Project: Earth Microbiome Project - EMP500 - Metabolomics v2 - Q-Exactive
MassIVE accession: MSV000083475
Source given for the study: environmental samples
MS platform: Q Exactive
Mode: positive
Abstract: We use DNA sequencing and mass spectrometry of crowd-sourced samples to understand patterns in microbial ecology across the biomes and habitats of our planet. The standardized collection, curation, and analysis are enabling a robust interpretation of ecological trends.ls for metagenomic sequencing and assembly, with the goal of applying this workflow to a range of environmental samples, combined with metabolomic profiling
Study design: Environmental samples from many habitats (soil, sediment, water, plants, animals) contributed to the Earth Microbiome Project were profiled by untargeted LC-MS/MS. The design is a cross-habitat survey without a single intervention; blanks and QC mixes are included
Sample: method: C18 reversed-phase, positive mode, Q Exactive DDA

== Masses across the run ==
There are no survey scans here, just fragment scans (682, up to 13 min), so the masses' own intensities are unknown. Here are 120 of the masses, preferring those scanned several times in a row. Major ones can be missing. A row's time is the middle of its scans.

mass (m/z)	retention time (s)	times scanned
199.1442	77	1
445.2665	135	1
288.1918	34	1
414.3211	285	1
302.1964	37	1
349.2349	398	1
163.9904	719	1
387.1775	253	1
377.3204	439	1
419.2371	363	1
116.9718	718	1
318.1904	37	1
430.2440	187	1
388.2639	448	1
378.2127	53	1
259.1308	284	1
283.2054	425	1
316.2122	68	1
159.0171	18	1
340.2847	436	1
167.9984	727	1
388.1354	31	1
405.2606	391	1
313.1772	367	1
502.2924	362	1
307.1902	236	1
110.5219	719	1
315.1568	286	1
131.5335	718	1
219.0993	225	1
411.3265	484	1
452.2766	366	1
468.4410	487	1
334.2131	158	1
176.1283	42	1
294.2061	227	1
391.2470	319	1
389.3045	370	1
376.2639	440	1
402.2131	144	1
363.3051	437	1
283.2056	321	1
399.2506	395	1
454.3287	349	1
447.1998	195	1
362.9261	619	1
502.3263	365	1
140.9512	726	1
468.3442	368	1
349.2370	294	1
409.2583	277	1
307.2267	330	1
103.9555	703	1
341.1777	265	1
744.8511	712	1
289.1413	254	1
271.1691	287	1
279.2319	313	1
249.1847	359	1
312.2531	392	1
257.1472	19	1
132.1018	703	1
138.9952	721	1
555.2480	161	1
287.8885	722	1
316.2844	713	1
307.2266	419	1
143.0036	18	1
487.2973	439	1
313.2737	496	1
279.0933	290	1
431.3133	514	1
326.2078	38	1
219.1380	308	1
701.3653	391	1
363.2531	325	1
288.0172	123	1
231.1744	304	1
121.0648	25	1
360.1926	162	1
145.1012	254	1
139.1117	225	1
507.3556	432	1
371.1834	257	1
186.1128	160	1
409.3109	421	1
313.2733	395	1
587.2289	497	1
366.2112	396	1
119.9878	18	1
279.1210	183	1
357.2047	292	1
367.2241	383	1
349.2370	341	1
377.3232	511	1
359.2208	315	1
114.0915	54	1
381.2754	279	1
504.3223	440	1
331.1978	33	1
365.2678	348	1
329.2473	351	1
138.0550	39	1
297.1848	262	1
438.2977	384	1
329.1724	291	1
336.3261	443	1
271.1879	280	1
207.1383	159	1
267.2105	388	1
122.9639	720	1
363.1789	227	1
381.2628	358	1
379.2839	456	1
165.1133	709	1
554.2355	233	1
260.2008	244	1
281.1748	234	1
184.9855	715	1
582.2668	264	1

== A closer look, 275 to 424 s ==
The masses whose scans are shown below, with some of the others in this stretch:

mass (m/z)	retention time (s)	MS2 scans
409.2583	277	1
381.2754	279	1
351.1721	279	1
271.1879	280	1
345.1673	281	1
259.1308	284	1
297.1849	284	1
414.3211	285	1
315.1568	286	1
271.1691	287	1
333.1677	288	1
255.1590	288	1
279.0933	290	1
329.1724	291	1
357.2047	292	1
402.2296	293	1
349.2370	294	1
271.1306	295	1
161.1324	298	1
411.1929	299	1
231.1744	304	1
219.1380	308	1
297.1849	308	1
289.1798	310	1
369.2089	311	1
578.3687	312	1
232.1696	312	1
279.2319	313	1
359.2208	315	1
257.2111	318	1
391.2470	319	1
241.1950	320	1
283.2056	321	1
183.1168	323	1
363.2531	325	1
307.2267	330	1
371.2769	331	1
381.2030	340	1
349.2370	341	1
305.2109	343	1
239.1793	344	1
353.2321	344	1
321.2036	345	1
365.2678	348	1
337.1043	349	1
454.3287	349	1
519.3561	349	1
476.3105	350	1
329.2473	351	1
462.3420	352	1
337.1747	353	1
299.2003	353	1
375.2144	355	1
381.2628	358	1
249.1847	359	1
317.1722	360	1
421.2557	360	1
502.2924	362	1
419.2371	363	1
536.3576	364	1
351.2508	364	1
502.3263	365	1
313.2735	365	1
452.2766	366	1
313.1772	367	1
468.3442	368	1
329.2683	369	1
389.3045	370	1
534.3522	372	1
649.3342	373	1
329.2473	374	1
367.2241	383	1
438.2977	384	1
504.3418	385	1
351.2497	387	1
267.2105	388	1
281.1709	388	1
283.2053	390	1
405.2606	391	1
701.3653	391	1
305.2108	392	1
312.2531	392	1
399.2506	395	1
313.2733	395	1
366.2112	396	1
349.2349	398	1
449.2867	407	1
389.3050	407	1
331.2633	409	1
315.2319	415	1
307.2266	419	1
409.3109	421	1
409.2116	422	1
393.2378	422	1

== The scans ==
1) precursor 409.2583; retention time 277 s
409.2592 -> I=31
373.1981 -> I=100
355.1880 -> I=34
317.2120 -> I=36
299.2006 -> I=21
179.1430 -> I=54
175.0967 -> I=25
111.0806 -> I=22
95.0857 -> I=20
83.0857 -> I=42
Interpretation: Ion formula probably C23H37O6+. (p = 0.80).
Peaks:
  83.0857: C6H11+
  95.0857: C7H11+
  111.0806: C7H11O+
  175.0967: C8H15O4+
  179.1430: C12H19O+
  299.2006: C20H27O2+
  317.2120: C20H29O3+ (C3H8O3 lost)
  409.2592: C23H37O6+ precursor
Possible structures for C23H36O6 [M+H]+ (probability):
  COC1OC(=O)CC12CCC1(O2)C(C)CC(OC(C)=O)C2C(C)(C)CCCC21C, p=0.13
  none of these, p=0.87

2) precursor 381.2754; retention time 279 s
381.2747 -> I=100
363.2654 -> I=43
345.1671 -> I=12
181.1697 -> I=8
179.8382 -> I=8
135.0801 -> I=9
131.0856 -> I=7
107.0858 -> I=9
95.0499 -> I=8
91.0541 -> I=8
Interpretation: Ion formula probably C24H38NaO2+. This ion alone may not settle the call. (p = 0.51).
Peaks:
  91.0541: C7H7+
  95.0499: C6H7O+
  107.0858: C8H11+
  131.0856: C10H11+
  135.0801: C9H11O+
  363.2654: C24H36NaO+ (H2O lost)
  381.2747: C24H38NaO2+ precursor

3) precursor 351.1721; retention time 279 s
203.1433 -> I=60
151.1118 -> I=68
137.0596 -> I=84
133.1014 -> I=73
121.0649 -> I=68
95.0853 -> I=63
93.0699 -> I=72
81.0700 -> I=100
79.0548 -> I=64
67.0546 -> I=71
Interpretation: Ion formula probably C20H28ClO3+. (p = 0.54).
Peaks:
  67.0546: C5H7+
  79.0548: C6H7+
  81.0700: C6H9+
  93.0699: C7H9+
  95.0853: C7H11+
  121.0649: C8H9O+
  133.1014: C10H13+
  137.0596: C8H9O2+
  151.1118: C10H15O+
  203.1433: C14H19O+

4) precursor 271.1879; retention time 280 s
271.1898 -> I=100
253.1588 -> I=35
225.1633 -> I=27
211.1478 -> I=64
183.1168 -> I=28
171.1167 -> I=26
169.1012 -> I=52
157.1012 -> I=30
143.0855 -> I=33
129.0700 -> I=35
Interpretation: Not annotated.

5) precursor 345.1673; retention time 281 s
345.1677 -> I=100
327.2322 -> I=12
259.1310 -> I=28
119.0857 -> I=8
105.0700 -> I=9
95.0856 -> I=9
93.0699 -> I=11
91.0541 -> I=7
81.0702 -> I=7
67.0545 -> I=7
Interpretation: Ion formula probably C18H26NaO5+. (p = 0.80).
Peaks:
  67.0545: C5H7+
  81.0702: C6H9+
  91.0541: C7H7+
  93.0699: C7H9+
  95.0856: C7H11+
  105.0700: C8H9+
  119.0857: C9H11+
  259.1310: C14H20NaO3+ (C4H6O2 lost)
  345.1677: C18H26NaO5+ precursor

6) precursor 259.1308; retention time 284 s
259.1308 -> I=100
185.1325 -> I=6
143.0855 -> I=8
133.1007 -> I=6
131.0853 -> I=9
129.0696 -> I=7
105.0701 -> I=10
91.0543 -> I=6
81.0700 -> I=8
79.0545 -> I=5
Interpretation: Ion formula probably C14H20NaO3+. This ion alone may not settle the call. (p = 0.86).
Peaks:
  79.0545: C6H7+
  81.0700: C6H9+
  91.0543: C7H7+
  105.0701: C8H9+
  129.0696: C10H9+
  131.0853: C10H11+
  133.1007: C10H13+
  143.0855: C11H11+
  185.1325: C14H17+
  259.1308: C14H20NaO3+ precursor

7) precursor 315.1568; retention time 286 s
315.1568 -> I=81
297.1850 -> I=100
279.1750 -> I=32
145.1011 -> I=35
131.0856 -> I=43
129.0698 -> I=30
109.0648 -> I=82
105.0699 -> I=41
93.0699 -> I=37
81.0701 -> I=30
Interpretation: Ion formula probably C17H24NaO4+. This scan alone may not settle the call. (p = 0.88).
Peaks:
  81.0701: C6H9+
  93.0699: C7H9+
  105.0699: C8H9+
  109.0648: C7H9O+
  129.0698: C10H9+
  131.0856: C10H11+
  145.1011: C11H13+
  315.1568: C17H24NaO4+ precursor
Possible structures for C17H24O4 [M+Na]+ (probability):
  isotrichodermin, CC(=O)OC1CC2(C)C3(C)CCC(C)=CC3OC1C21CO1, p=0.14
  CC(=O)OC1CC2C(C)CCC3C(C)C(=O)OC23C=C1C, p=0.04
  none of these, p=0.82

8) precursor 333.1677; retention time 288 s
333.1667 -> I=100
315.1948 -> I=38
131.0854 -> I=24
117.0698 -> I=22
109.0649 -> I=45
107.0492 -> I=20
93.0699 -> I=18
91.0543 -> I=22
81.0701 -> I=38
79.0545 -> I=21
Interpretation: Ion formula probably C17H26NaO5+. This ion alone may not settle the call. (p = 0.88).
Peaks:
  79.0545: C6H7+
  81.0701: C6H9+
  91.0543: C7H7+
  93.0699: C7H9+
  107.0492: C7H7O+
  109.0649: C7H9O+
  117.0698: C9H9+
  131.0854: C10H11+
  333.1667: C17H26NaO5+ precursor

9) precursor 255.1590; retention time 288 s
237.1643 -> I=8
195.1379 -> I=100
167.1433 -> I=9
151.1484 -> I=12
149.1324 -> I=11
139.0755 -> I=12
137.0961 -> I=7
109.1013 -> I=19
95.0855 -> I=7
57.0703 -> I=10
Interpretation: C14H23O4+; most likely C14H22O4 as [M+H]+. No structure assigned. (p = 0.88).
Peaks:
  57.0703: C4H9+
  95.0855: C7H11+
  109.1013: C8H13+
  137.0961: C9H13O+
  139.0755: C8H11O2+
  149.1324: C11H17+
  151.1484: C11H19+
  167.1433: C11H19O+ (C3H4O3 lost)
  195.1379: C12H19O2+ (C2H4O2 lost)

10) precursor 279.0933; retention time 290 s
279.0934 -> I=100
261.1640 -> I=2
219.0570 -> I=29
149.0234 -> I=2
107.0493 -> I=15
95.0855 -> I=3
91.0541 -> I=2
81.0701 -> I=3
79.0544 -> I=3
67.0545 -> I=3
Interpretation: Ion formula probably C18H16OP+. This scan alone may not settle the call.

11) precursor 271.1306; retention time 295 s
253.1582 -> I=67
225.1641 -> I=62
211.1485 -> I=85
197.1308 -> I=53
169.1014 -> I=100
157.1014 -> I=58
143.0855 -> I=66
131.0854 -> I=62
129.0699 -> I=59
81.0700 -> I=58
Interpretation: C15H20NaO3+; most likely C15H20O3 as [M+Na]+. No structure assigned. (p = 0.93).
Peaks:
  81.0700: C6H9+
  129.0699: C10H9+
  131.0854: C10H11+
  143.0855: C11H11+
  157.1014: C12H13+
  169.1014: C13H13+

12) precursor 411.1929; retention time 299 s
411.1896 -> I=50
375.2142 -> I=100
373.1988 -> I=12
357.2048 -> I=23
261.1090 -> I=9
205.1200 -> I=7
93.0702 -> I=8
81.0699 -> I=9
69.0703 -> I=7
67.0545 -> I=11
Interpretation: Low-mass fragments fit 93.0702 C7H9+, 81.0699 C6H9+, 69.0703 C5H9+, 67.0545 C5H7+.

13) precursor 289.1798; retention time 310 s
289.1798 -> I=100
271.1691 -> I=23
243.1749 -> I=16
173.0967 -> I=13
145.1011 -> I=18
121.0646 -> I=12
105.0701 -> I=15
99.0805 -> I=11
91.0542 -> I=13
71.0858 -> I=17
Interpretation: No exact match. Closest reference: Prostaglandin A1, CCCCCC(O)C=CC1C=CC(=O)C1CCCCCCC(=O)O ([M+H-H2O]+ 319.2268), shifted by -30.0470 (-C2H6). That gives C18H25O3+. The scaffold is a hypothesis.
Peaks:
  91.0542: C7H7+
  105.0701: C8H9+
  121.0646: C8H9O+
  145.1011: C11H13+
  173.0967: C12H13O+
  243.1749: C17H23O+ (CH2O2 lost)
  271.1691: C18H23O2+ (H2O lost)
  289.1798: C18H25O3+ precursor

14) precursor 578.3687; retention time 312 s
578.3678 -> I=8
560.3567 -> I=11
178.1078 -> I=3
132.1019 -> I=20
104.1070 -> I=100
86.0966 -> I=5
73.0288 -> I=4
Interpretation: Ion formula probably C32H52NO8+. (p = 0.52).
Peaks:
  73.0288: C3H5O2+
  86.0966: C5H12N+
  104.1070: C5H14NO+
  132.1019: C6H14NO2+
  560.3567: C32H50NO7+ (H2O lost)
  578.3678: C32H52NO8+ precursor

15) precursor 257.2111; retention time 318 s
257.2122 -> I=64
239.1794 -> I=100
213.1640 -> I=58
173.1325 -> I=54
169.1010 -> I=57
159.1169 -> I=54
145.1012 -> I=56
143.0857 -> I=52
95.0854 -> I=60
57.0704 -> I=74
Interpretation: Ion formula C15H29O3+; adduct and structure open.

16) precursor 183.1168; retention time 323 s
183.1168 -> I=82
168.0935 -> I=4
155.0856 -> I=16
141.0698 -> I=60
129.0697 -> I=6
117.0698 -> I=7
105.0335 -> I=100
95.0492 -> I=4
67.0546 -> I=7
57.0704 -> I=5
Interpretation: Ion formula C14H15+; adduct and structure open.

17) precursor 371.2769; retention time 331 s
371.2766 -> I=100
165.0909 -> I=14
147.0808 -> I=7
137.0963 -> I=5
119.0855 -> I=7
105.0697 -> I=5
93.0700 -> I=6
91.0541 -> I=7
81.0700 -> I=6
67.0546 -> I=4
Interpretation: Low-mass fragments fit 137.0963 C9H13O+, 119.0855 C9H11+, 105.0697 C8H9+, 93.0700 C7H9+, 91.0541 C7H7+, 81.0700 C6H9+, 67.0546 C5H7+. Possible markers: 91.0541 (benzyl or tropylium).

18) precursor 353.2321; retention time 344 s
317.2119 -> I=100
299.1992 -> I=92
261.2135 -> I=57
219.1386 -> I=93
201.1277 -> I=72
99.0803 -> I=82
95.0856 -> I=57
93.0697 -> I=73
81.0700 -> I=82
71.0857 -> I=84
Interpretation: Tentatively 15-keto Prostaglandin E1, CCCCCC(=O)C=CC1C(O)CC(=O)C1CCCCCCC(=O)O (C20H32O5, [M+H]+). (p = 0.62).
Peaks:
  71.0857: C5H11+
  81.0700: C6H9+
  93.0697: C7H9+
  95.0856: C7H11+
  99.0803: C6H11O+
  219.1386: C14H19O2+
  317.2119: C20H29O3+ (2 H2O lost)
Possible structures for C20H32O5 [M+H]+ (probability):
  15-keto Prostaglandin E1, CCCCCC(=O)C=CC1C(O)CC(=O)C1CCCCCCC(=O)O, p=0.62
  none of these, p=0.38

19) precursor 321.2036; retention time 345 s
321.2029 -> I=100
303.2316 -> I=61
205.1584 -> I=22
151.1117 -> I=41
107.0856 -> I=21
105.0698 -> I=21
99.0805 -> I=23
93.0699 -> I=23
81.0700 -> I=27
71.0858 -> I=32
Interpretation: Ion formula probably C17H30NaO4+. This ion alone may not settle the call. (p = 0.71).
Peaks:
  71.0858: C5H11+
  81.0700: C6H9+
  93.0699: C7H9+
  99.0805: C6H11O+
  105.0698: C8H9+
  107.0856: C8H11+
  151.1117: C10H15O+
  205.1584: C14H21O+
  321.2029: C17H30NaO4+ precursor

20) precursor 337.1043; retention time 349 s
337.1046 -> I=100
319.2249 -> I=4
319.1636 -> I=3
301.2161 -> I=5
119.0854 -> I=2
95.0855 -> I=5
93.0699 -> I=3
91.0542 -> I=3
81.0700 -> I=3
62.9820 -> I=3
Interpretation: C18H18NaO5+; most likely C18H18O5 as [M+Na]+. No structure assigned. This scan alone may not settle the call. (p = 0.72).
Peaks:
  81.0700: C6H9+
  91.0542: C7H7+
  93.0699: C7H9+
  95.0855: C7H11+
  119.0854: C9H11+
  337.1046: C18H18NaO5+ precursor

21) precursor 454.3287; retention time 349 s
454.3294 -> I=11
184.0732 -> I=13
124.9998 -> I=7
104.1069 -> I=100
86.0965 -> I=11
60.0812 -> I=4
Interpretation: Likely the lipid LPC O-14:0 (C22H48NO6P, [M+H]+). (p = 0.81).
Peaks:
  86.0965: C5H12N+
  104.1069: C5H14NO+
  124.9998: C2H6O4P+
  184.0732: C5H15NO4P+
  454.3294: C22H49NO6P+ precursor

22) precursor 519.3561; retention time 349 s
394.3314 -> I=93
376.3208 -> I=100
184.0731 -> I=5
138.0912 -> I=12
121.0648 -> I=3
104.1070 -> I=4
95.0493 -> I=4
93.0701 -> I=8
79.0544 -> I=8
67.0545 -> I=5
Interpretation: Low-mass fragments fit 138.0912 C8H12NO+, 93.0701 C7H9+, 79.0544 C6H7+.

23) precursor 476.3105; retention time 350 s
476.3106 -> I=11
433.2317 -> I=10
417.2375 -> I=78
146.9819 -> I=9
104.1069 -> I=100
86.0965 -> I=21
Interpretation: Comes out with scan 21, and the two masses fit one molecule, C22H48NO6P, as [M+H]+ there and [M+Na]+ here. Likely the lipid LPC O-14:0 (C22H48NO6P, [M+Na]+). (p = 0.83).
Peaks:
  86.0965: C5H12N+
  104.1069: C5H14NO+
  146.9819: C2H5NaO4P+
  417.2375: C19H39NaO6P+ (C3H9N lost)
  476.3106: C22H48NNaO6P+ precursor

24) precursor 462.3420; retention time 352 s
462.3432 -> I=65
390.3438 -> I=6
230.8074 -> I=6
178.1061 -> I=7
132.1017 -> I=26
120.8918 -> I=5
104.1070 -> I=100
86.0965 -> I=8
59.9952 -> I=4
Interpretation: [M+H]+ of C24H47NO7; a weak lead is LDGCC 14:0, CCCCCCCCCCCCCC(=O)OCC(O)COC(OCC[N+](C)(C)C)C(=O)[O-] or something close to it. (p = 0.62).
Peaks:
  86.0965: C5H12N+
  104.1070: C5H14NO+
  132.1017: C6H14NO2+
  462.3432: C24H48NO7+ precursor

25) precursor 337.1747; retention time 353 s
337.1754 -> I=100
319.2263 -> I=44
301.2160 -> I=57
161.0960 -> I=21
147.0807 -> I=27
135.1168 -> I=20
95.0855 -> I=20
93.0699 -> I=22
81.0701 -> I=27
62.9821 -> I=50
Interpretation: Low-mass fragments fit 135.1168 C10H15+, 95.0855 C7H11+, 93.0699 C7H9+, 81.0701 C6H9+.

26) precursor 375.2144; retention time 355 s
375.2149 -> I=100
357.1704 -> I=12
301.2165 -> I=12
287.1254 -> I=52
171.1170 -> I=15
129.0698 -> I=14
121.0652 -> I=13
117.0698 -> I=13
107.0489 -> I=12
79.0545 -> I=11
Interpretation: Ion formula probably C20H32NaO5+. (p = 0.84).
Peaks:
  79.0545: C6H7+
  107.0489: C7H7O+
  117.0698: C9H9+
  121.0652: C8H9O+
  129.0698: C10H9+
  171.1170: C13H15+
  287.1254: C15H20NaO4+ (C5H12O lost)
  301.2165: C20H29O2+
  375.2149: C20H32NaO5+ precursor
Possible structures for C20H32O5 [M+Na]+ (probability):
  Thromboxane A2, CCCCCC(O)C=CC1OC2CC(O2)C1CC=CCCCC(=O)O, p=0.11
  none of these, p=0.89

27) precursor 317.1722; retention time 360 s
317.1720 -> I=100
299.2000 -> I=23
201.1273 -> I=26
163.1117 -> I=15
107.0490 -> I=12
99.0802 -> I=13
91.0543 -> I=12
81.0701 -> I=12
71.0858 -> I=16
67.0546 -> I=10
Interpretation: Ion formula probably C17H26NaO4+. This scan alone may not settle the call. (p = 0.70).
Peaks:
  67.0546: C5H7+
  71.0858: C5H11+
  81.0701: C6H9+
  91.0543: C7H7+
  99.0802: C6H11O+
  107.0490: C7H7O+
  163.1117: C11H15O+
  201.1273: C14H17O+
  317.1720: C17H26NaO4+ precursor

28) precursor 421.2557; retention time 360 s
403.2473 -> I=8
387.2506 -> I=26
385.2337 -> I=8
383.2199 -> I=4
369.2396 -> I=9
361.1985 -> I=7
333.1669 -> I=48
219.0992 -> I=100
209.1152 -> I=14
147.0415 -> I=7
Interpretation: Tentatively the lipid FA 21:3;O4 methyl ester (C22H38O6, [M+Na]+). (p = 0.62).
Peaks:
  147.0415: C7H8NaO2+
  209.1152: C10H18NaO3+
  219.0992: C11H16NaO3+
  333.1669: C17H26NaO5+ (C5H12O lost)
  361.1985: C19H30NaO5+ (C3H8O lost)

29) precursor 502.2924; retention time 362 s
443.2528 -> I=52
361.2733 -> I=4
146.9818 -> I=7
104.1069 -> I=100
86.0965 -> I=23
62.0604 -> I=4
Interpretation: Likely the lipid LPE 18:1 (C23H46NO7P, [M+Na]+). (p = 0.78).
Peaks:
  86.0965: C5H12N+
  104.1069: C5H14NO+
  146.9818: C2H5NaO4P+
  443.2528: C21H41NaO6P+ (C2H5NO lost)

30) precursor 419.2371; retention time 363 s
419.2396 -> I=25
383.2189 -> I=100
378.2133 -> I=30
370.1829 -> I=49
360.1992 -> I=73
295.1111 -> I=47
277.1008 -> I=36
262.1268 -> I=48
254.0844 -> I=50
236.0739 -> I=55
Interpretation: Unassigned.

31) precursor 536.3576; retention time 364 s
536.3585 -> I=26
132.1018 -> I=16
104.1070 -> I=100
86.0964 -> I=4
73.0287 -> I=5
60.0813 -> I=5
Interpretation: Tentative formulas, best first: C30H50NO7+ 0.88. Top candidate: [M+H]+ of C30H49NO7. Assuming C30H50NO7+: peaks explained: 132.1018 C6H14NO2+, 104.1070 C5H14NO+, 86.0964 C5H12N+, 73.0287 C3H5O2+, 60.0813 C3H10N+.

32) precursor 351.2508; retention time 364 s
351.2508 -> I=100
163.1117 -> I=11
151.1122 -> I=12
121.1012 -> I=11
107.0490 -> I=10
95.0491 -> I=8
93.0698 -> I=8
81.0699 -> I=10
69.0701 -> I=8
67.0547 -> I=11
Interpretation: Low-mass fragments fit 151.1122 C10H15O+, 121.1012 C9H13+, 107.0490 C7H7O+, 95.0491 C6H7O+, 93.0698 C7H9+, 81.0699 C6H9+, 69.0701 C5H9+, 67.0547 C5H7+. Tentative formulas, best first: C19H36NaO4+ 0.25.

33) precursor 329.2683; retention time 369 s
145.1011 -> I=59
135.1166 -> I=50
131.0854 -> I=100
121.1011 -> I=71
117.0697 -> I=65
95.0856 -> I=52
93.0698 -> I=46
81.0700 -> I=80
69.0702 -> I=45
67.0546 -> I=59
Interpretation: Tentatively the lipid MG 16:1 (C19H36O4, [M+H]+). (p = 0.56).
Peaks:
  67.0546: C5H7+
  69.0702: C5H9+
  81.0700: C6H9+
  93.0698: C7H9+
  95.0856: C7H11+
  117.0697: C9H9+
  121.1011: C9H13+
  131.0854: C10H11+
  135.1166: C10H15+
  145.1011: C11H13+

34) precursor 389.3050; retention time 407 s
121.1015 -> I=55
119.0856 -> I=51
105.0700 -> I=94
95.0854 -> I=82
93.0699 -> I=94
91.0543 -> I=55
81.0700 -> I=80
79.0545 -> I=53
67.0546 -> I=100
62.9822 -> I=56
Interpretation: Tentative formulas, best first: C25H41O3+ 0.80. Assuming C25H41O3+: assigned product ions: 121.1015 C9H13+, 119.0856 C9H11+, 105.0700 C8H9+, 95.0854 C7H11+, 93.0699 C7H9+, 91.0543 C7H7+, 81.0700 C6H9+, 79.0545 C6H7+, 67.0546 C5H7+.

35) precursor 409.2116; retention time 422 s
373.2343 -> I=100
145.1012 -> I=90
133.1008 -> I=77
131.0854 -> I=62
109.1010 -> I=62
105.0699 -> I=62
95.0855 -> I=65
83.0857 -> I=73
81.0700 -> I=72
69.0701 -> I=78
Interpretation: Losses from the precursor: HCl to 373.2343. Low-mass fragments fit 145.1012 C11H13+, 133.1008 C10H13+, 131.0854 C10H11+, 109.1010 C8H13+, 105.0699 C8H9+, 95.0855 C7H11+, 83.0857 C6H11+, 81.0700 C6H9+, 69.0701 C5H9+.

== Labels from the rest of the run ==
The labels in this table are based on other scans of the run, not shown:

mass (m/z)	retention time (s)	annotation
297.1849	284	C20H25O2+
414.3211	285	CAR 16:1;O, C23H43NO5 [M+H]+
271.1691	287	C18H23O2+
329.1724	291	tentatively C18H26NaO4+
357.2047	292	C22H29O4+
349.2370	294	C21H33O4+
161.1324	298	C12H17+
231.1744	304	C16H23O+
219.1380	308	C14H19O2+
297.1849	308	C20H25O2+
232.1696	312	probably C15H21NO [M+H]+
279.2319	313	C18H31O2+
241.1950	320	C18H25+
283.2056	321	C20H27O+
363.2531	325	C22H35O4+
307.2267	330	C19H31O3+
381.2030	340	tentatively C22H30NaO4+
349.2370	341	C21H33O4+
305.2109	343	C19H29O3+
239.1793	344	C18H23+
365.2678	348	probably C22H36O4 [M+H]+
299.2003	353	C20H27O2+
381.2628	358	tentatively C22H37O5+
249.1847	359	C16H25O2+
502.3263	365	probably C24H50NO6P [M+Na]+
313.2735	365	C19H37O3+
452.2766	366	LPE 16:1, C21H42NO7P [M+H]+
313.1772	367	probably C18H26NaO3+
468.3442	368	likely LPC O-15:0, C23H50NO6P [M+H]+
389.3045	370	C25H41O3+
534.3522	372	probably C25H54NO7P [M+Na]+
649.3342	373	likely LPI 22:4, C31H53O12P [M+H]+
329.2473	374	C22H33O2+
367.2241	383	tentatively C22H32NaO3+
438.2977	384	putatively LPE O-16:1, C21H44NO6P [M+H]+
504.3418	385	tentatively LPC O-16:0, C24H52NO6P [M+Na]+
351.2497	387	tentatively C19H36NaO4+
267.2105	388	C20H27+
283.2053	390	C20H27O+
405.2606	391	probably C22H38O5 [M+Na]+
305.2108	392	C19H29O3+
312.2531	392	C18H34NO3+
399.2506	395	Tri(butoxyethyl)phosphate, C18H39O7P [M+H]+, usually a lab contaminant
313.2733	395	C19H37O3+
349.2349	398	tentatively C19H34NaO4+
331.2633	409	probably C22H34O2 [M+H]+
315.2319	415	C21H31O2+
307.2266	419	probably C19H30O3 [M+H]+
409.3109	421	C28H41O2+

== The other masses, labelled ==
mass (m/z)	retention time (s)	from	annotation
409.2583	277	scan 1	tentatively C23H37O6+
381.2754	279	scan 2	tentatively C24H38NaO2+
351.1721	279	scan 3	tentatively C20H28ClO3+
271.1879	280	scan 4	no label
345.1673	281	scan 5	tentatively C18H26NaO5+
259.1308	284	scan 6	tentatively C14H20NaO3+
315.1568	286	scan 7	tentatively C17H24NaO4+
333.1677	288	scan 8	tentatively C17H26NaO5+
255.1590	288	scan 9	probably C14H22O4 [M+H]+
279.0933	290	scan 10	tentatively C18H16OP+
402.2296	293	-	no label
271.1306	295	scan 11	probably C15H20O3 [M+Na]+
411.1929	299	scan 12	no label
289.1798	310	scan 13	C18H25O3+
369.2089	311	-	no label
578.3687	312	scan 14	tentatively C32H52NO8+
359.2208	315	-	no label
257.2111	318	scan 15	probably C15H29O3+
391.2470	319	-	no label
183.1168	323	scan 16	probably C14H15+
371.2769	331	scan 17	no label
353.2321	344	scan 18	tentatively 15-keto Prostaglandin E1, C20H32O5 [M+H]+
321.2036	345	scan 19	tentatively C17H30NaO4+
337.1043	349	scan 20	probably C18H18O5 [M+Na]+
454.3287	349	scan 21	likely LPC O-14:0, C22H48NO6P [M+H]+
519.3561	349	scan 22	no label
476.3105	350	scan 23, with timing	probably [M+Na]+ of the molecule that gives 454.3287 (likely LPC O-14:0)
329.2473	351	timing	probably [M+H-2H2O]+ of the molecule that gives 365.2678 (C22H36O4)
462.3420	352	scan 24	tentatively LDGCC 14:0 or an isomer, C24H47NO7 [M+H]+
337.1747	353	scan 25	no label
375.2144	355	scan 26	tentatively C20H32NaO5+
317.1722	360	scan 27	tentatively C17H26NaO4+
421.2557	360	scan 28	tentatively FA 21:3;O4 methyl ester, C22H38O6 [M+Na]+
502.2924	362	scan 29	likely LPE 18:1, C23H46NO7P [M+Na]+
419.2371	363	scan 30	no label
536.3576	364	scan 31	no label
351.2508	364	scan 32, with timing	probably [M+Na]+ of the molecule that gives 329.2683 (tentatively MG 16:1)
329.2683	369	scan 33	tentatively MG 16:1, C19H36O4 [M+H]+
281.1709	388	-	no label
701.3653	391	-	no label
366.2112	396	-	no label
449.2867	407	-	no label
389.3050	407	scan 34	no label
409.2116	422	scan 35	no label
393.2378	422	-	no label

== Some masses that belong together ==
- At 348 s, 2 masses probably come from one molecule, C22H36O4: 365.2678 [M+H]+ and 329.2473 [M+H-2H2O]+.
- At 349 s, 2 masses probably come from one molecule, likely LPC O-14:0 (C22H48NO6P): 454.3287 [M+H]+ and 476.3105 [M+Na]+.
- At 369 s, 2 masses probably come from one molecule, tentatively MG 16:1 (C19H36O4): 329.2683 [M+H]+ and 351.2508 [M+Na]+.